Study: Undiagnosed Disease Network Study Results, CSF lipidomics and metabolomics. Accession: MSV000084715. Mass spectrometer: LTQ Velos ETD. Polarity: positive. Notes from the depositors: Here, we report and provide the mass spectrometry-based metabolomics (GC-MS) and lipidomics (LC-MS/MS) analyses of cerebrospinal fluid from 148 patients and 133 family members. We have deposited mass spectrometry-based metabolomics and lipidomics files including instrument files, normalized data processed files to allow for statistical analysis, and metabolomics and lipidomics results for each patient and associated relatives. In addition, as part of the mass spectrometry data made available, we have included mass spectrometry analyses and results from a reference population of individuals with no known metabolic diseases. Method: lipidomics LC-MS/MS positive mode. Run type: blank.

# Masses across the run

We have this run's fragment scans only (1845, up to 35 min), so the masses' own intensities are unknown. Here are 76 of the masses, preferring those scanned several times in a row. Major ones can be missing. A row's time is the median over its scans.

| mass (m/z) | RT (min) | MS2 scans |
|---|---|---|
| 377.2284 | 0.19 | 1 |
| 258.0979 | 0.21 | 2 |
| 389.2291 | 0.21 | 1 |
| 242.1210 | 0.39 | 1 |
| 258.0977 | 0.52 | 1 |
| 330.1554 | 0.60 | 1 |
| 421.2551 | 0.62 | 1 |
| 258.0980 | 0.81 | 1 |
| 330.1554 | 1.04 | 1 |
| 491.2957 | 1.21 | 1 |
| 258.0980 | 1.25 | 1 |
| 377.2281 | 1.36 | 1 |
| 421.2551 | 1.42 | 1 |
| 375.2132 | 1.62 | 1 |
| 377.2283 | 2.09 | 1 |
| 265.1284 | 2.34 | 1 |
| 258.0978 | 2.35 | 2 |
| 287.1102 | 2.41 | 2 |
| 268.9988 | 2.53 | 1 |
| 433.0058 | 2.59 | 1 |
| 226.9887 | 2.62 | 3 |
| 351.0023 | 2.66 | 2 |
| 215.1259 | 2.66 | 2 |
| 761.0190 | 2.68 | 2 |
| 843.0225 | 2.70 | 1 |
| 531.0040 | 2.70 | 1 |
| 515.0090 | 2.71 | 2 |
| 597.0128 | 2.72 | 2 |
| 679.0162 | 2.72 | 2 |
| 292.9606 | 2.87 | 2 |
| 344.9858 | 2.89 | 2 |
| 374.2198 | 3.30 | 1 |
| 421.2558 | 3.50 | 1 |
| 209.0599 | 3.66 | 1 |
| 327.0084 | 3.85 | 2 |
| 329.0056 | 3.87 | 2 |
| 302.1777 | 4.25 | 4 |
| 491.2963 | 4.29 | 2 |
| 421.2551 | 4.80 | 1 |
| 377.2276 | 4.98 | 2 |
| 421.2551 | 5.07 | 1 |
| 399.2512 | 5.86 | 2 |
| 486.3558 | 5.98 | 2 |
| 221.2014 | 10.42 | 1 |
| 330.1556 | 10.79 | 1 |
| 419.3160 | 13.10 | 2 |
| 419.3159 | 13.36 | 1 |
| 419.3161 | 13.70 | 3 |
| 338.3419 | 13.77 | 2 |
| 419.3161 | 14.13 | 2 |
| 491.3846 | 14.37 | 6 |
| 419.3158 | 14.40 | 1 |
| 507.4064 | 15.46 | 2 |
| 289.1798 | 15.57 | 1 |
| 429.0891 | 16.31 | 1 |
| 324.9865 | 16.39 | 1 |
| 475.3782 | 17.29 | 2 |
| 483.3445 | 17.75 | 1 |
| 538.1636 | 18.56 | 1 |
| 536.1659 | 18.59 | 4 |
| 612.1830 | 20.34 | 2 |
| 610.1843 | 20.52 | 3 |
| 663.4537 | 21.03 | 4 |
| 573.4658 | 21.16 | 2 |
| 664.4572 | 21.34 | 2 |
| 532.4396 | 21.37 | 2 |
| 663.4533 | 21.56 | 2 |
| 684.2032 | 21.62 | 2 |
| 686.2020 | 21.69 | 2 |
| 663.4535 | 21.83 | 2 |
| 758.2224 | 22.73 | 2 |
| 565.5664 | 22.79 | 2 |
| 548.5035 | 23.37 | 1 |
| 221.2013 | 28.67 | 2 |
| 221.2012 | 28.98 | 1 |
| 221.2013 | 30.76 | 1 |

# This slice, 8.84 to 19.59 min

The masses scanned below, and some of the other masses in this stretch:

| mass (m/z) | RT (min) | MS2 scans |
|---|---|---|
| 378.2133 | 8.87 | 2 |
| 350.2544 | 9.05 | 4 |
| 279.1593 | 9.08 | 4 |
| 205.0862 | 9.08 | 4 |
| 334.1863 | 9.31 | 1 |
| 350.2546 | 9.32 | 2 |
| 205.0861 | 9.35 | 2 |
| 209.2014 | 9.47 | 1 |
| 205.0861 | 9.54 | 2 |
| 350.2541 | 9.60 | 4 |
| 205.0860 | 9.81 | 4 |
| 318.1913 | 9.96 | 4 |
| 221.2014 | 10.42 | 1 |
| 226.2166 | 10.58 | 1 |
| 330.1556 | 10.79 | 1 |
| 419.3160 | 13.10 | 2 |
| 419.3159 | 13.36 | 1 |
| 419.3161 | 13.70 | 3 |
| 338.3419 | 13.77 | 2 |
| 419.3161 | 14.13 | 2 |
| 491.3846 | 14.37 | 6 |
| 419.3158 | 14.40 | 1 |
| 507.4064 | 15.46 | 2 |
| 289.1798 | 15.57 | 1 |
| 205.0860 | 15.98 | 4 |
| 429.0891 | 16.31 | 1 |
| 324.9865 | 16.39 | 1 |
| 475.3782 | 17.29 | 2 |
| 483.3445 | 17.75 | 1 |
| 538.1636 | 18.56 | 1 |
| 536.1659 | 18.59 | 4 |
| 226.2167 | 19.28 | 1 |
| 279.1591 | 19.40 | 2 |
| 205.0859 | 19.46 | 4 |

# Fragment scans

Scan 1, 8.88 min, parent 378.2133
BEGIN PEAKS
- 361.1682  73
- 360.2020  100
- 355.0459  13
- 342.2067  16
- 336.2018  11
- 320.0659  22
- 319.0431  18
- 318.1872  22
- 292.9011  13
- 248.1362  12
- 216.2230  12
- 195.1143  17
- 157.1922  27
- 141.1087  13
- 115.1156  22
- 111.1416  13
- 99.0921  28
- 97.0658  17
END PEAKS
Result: Precursor loses H2O to 360.2020, C2H2O to 336.2018. Fragments with one fitting formula: 99.0921 C5H11N2+. No confident formula. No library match.

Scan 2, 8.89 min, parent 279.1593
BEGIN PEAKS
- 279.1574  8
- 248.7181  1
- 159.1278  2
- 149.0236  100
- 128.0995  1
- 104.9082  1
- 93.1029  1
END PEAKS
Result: Ion C16H23O4+, likely [M+H]+ of C16H22O4; structure open. (p = 0.89). Likely class: Benzene and substituted derivatives.
Fragment ions: 279.1574 precursor; 149.0236 C8H5O3+
Structure candidates for C16H22O4 [M+H]+, most likely first: Diisobutyl phthalate, CC(C)COC(=O)c1ccccc1C(=O)OCC(C)C, p=0.15; Dibutyl phthalate, CCCCOC(=O)c1ccccc1C(=O)OCCCC, p=0.06; Octyl hydrogen phthalate, CCCCCCCCOC(=O)c1ccccc1C(=O)O, p=0.06; something else, p=0.73

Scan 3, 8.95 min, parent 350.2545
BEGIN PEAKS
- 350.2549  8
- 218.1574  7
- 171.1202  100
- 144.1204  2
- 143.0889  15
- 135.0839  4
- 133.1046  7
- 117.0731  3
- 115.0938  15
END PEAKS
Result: Ranked ion formulas (unconfirmed): C21H36NOS+, score 0.15. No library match.

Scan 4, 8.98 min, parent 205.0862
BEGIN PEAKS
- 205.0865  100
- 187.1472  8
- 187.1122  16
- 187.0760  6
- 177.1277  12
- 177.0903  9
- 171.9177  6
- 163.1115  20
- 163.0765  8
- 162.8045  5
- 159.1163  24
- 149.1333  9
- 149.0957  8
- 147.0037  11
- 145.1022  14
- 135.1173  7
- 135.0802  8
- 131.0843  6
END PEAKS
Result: Best ion formula, uncertain: C12H13O3+. A better scan would help confirm this.

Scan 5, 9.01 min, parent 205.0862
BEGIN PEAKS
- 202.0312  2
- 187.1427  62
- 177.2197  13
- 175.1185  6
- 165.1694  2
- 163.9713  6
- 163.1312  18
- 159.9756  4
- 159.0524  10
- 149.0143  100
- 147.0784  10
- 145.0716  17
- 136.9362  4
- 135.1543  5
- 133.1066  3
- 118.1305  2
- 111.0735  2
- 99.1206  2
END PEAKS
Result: Best ion formula, uncertain: C12H13O3+. A better scan would help confirm this. Much of the strong signal is not assigned to this ion.

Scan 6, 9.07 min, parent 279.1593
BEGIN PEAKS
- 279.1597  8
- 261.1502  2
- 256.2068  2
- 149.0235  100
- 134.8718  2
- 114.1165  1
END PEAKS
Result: Ion C16H23O4+, likely [M+H]+ of C16H22O4; structure open. (p = 0.77). Likely class: Benzene and substituted derivatives.
Fragment ions: 279.1597 precursor; 149.0235 C8H5O3+
Structure candidates for C16H22O4 [M+H]+, most likely first: Diisobutyl phthalate, CC(C)COC(=O)c1ccccc1C(=O)OCC(C)C, p=0.26; Dibutyl phthalate, CCCCOC(=O)c1ccccc1C(=O)OCCCC, p=0.06; Octyl hydrogen phthalate, CCCCCCCCOC(=O)c1ccccc1C(=O)O, p=0.06; something else, p=0.62

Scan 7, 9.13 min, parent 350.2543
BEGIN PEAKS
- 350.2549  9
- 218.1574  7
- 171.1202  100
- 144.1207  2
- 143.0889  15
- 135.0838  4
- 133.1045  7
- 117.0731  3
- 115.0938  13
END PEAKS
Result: Ranked ion formulas (unconfirmed): C21H36NOS+, score 0.18. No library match.

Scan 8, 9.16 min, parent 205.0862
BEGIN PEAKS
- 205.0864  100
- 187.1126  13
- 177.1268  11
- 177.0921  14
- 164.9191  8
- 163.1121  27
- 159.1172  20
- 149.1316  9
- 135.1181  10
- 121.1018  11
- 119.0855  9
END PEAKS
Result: Best ion formula, uncertain: C12H13O3+. A better scan would help confirm this.

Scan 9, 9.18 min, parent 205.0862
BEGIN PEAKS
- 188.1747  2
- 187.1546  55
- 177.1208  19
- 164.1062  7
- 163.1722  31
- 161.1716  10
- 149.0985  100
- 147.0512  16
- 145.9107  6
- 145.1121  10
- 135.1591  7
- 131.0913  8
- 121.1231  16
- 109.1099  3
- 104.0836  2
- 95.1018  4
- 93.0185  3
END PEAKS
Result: Best ion formula, uncertain: C12H13O3+. A better scan would help confirm this. Much of the strong signal is not assigned to this ion.

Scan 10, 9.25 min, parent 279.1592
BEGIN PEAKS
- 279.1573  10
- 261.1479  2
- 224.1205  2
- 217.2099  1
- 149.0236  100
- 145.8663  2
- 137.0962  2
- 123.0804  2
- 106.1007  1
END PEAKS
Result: Likely Dibutyl phthalate, CCCCOC(=O)c1ccccc1C(=O)OCCCC or a close isomer (C16H22O4, [M+H]+). (p = 0.77). Likely class: Benzene and substituted derivatives.
Fragment ions: 279.1573 precursor; 149.0236 C8H5O3+

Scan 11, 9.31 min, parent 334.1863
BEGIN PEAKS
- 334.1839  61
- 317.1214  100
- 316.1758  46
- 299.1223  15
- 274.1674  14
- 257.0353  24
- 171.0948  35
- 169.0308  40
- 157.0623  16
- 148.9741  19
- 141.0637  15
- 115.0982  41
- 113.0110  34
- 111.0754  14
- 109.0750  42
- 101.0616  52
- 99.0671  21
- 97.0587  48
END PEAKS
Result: Precursor loses H2O to 316.1758, C2H4O2 to 274.1674. No confident formula. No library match.

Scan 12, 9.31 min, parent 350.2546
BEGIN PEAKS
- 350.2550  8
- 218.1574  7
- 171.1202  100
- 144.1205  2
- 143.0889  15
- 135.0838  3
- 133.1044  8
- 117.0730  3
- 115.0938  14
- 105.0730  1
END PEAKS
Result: Ranked ion formulas (unconfirmed): C21H36NOS+, score 0.19. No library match.

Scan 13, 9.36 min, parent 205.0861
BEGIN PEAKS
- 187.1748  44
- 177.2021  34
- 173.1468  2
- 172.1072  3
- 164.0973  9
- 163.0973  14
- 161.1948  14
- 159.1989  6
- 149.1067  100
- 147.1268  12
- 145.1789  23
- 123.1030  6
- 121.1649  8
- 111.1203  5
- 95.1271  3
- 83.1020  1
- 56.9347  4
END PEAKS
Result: The ion is C12H13O3+. A better scan would help confirm this. Much of the strong signal is not assigned to this ion.

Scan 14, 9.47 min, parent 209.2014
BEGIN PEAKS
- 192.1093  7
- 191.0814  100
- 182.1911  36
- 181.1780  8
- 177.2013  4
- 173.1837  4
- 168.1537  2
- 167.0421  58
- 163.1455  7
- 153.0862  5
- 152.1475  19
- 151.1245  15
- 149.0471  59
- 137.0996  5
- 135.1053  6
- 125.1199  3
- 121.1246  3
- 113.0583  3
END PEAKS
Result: Precursor loses HCN to 182.1911. Fragments with one fitting formula: 151.1245 C9H15N2+. No confident formula. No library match.

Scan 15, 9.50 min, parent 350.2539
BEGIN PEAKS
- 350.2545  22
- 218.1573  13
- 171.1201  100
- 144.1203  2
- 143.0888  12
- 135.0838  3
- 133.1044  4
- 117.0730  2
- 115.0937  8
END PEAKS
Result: Ranked ion formulas (unconfirmed): C21H36NOS+, score 0.31. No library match.

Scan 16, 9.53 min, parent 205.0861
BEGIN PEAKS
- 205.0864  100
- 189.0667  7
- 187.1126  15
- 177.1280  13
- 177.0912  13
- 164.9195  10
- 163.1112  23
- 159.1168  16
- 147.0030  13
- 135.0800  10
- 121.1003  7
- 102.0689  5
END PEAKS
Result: Best ion formula, uncertain: C12H13O3+. A better scan would help confirm this.

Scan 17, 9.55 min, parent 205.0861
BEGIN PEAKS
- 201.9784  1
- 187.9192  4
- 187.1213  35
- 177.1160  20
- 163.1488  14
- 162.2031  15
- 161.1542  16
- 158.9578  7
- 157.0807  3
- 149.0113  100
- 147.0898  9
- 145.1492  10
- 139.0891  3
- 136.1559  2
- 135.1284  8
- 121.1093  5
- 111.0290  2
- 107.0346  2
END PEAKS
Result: The ion is C12H13O3+. A better scan would help confirm this. Much of the strong signal is not assigned to this ion.

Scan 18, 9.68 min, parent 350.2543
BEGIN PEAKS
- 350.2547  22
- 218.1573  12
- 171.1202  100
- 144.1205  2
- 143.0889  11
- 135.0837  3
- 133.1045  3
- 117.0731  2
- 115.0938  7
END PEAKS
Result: Ranked ion formulas (unconfirmed): C21H36NOS+, score 0.18. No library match.

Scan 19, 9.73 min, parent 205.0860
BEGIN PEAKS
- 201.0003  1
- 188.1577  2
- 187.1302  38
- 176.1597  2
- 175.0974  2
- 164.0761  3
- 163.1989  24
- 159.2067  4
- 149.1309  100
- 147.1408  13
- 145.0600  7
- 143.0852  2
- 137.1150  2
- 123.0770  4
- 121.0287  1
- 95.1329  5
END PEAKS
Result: Best ion formula, uncertain: C12H13O3+. A better scan would help confirm this. Much of the strong signal is not assigned to this ion.

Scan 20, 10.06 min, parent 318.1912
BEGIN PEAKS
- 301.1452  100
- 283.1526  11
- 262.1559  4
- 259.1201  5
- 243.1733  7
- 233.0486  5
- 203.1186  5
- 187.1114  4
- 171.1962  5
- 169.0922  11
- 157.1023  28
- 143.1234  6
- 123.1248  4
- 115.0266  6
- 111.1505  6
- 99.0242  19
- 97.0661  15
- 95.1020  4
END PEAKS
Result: The ion is C15H28NO6+. A better scan would help confirm this. Much of the strong signal is not assigned to this ion.

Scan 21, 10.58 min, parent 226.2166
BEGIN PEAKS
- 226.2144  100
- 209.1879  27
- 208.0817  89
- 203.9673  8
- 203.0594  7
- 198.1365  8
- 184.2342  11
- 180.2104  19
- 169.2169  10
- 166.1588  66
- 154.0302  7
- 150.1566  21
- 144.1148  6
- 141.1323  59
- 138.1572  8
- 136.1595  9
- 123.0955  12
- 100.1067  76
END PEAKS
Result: Best ion formula, uncertain: C14H28NO+. Much of the strong signal is not assigned to this ion.

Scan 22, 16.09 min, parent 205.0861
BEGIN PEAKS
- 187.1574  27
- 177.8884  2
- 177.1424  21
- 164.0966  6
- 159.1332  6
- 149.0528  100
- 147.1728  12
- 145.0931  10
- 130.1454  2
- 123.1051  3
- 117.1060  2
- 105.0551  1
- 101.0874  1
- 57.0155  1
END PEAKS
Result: Best ion formula, uncertain: C12H13O3+. A better scan would help confirm this. Much of the strong signal is not assigned to this ion.

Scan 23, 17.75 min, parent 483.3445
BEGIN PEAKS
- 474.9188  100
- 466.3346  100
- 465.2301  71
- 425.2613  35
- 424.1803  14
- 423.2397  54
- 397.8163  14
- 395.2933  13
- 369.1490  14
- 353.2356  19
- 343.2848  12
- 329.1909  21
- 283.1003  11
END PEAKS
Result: Best ion formula, uncertain: C29H48NaO4+. This ion alone may not settle the call.

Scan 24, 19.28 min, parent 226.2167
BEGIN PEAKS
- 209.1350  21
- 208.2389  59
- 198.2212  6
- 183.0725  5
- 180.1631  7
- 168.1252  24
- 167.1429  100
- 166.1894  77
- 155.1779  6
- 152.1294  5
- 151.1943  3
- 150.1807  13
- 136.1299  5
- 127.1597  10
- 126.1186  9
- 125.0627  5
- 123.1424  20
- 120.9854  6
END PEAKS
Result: Best ion formula, uncertain: C14H28NO+.

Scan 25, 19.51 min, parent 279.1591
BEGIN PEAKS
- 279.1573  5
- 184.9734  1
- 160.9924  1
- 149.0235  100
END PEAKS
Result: Ion C16H23O4+, likely [M+H]+ of C16H22O4; structure open. (p = 0.78). Likely class: Benzene and substituted derivatives.
Fragment ions: 279.1573 precursor; 149.0235 C8H5O3+
Structure candidates for C16H22O4 [M+H]+, most likely first: Dibutyl phthalate, CCCCOC(=O)c1ccccc1C(=O)OCCCC, p=0.26; Diisobutyl phthalate, CC(C)COC(=O)c1ccccc1C(=O)OCC(C)C, p=0.05; Octyl hydrogen phthalate, CCCCCCCCOC(=O)c1ccccc1C(=O)O, p=0.04; something else, p=0.65

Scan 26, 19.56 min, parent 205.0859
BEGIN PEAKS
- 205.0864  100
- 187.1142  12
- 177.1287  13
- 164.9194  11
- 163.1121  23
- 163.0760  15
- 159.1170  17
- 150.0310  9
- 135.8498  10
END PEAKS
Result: Best ion formula, uncertain: C12H13O3+. A better scan would help confirm this.

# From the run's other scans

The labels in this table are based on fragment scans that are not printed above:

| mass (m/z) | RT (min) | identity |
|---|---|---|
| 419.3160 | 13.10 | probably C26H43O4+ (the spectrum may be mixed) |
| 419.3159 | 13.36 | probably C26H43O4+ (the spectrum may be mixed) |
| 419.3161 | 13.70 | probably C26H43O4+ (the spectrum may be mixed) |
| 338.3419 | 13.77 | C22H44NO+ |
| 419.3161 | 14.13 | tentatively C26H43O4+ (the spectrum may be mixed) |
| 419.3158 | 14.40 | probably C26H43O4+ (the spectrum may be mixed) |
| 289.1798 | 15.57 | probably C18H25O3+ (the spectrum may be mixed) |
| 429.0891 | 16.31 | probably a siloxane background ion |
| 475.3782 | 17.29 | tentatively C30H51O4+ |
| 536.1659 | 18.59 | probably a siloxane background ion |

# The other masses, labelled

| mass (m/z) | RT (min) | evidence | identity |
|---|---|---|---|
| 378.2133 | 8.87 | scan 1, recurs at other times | unknown (perhaps background, or a peak's tail) |
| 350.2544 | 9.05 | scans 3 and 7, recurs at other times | unknown (perhaps background, or a peak's tail) |
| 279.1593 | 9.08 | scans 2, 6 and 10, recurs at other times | likely Dibutyl phthalate or an isomer, C16H22O4 [M+H]+, usually a lab contaminant (perhaps background, or a peak's tail) |
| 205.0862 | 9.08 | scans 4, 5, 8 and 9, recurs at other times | tentatively C12H13O3+ (perhaps background, or a peak's tail) |
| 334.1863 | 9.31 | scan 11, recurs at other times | unknown (perhaps background, or a peak's tail) |
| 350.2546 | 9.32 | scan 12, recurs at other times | unknown (perhaps background, or a peak's tail) |
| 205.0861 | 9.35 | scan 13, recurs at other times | probably C12H13O3+ (the spectrum may be mixed) (perhaps background, or a peak's tail) |
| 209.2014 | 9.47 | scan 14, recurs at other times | unknown (perhaps background, or a peak's tail) |
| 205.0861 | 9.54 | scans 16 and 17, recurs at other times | tentatively C12H13O3+ (perhaps background, or a peak's tail) |
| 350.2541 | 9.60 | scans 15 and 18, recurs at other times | unknown (perhaps background, or a peak's tail) |
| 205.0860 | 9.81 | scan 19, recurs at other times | tentatively C12H13O3+ (the spectrum may be mixed) (perhaps background, or a peak's tail) |
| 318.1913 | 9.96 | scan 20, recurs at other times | probably C15H28NO6+ (the spectrum may be mixed) (perhaps background, or a peak's tail) |
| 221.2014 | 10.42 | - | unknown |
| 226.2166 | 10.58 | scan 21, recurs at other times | tentatively C14H28NO+ (the spectrum may be mixed) (perhaps background, or a peak's tail) |
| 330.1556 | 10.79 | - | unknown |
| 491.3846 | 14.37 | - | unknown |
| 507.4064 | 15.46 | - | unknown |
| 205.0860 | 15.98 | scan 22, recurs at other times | tentatively C12H13O3+ (the spectrum may be mixed) (perhaps background, or a peak's tail) |
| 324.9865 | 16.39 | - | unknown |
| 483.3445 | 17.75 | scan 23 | tentatively C29H48NaO4+ |
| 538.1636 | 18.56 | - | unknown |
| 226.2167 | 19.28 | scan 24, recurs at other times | tentatively C14H28NO+ (perhaps background, or a peak's tail) |
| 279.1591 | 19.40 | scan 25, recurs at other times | probably C16H22O4 [M+H]+ (perhaps background, or a peak's tail) |
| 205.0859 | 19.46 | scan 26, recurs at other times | tentatively C12H13O3+ (perhaps background, or a peak's tail) |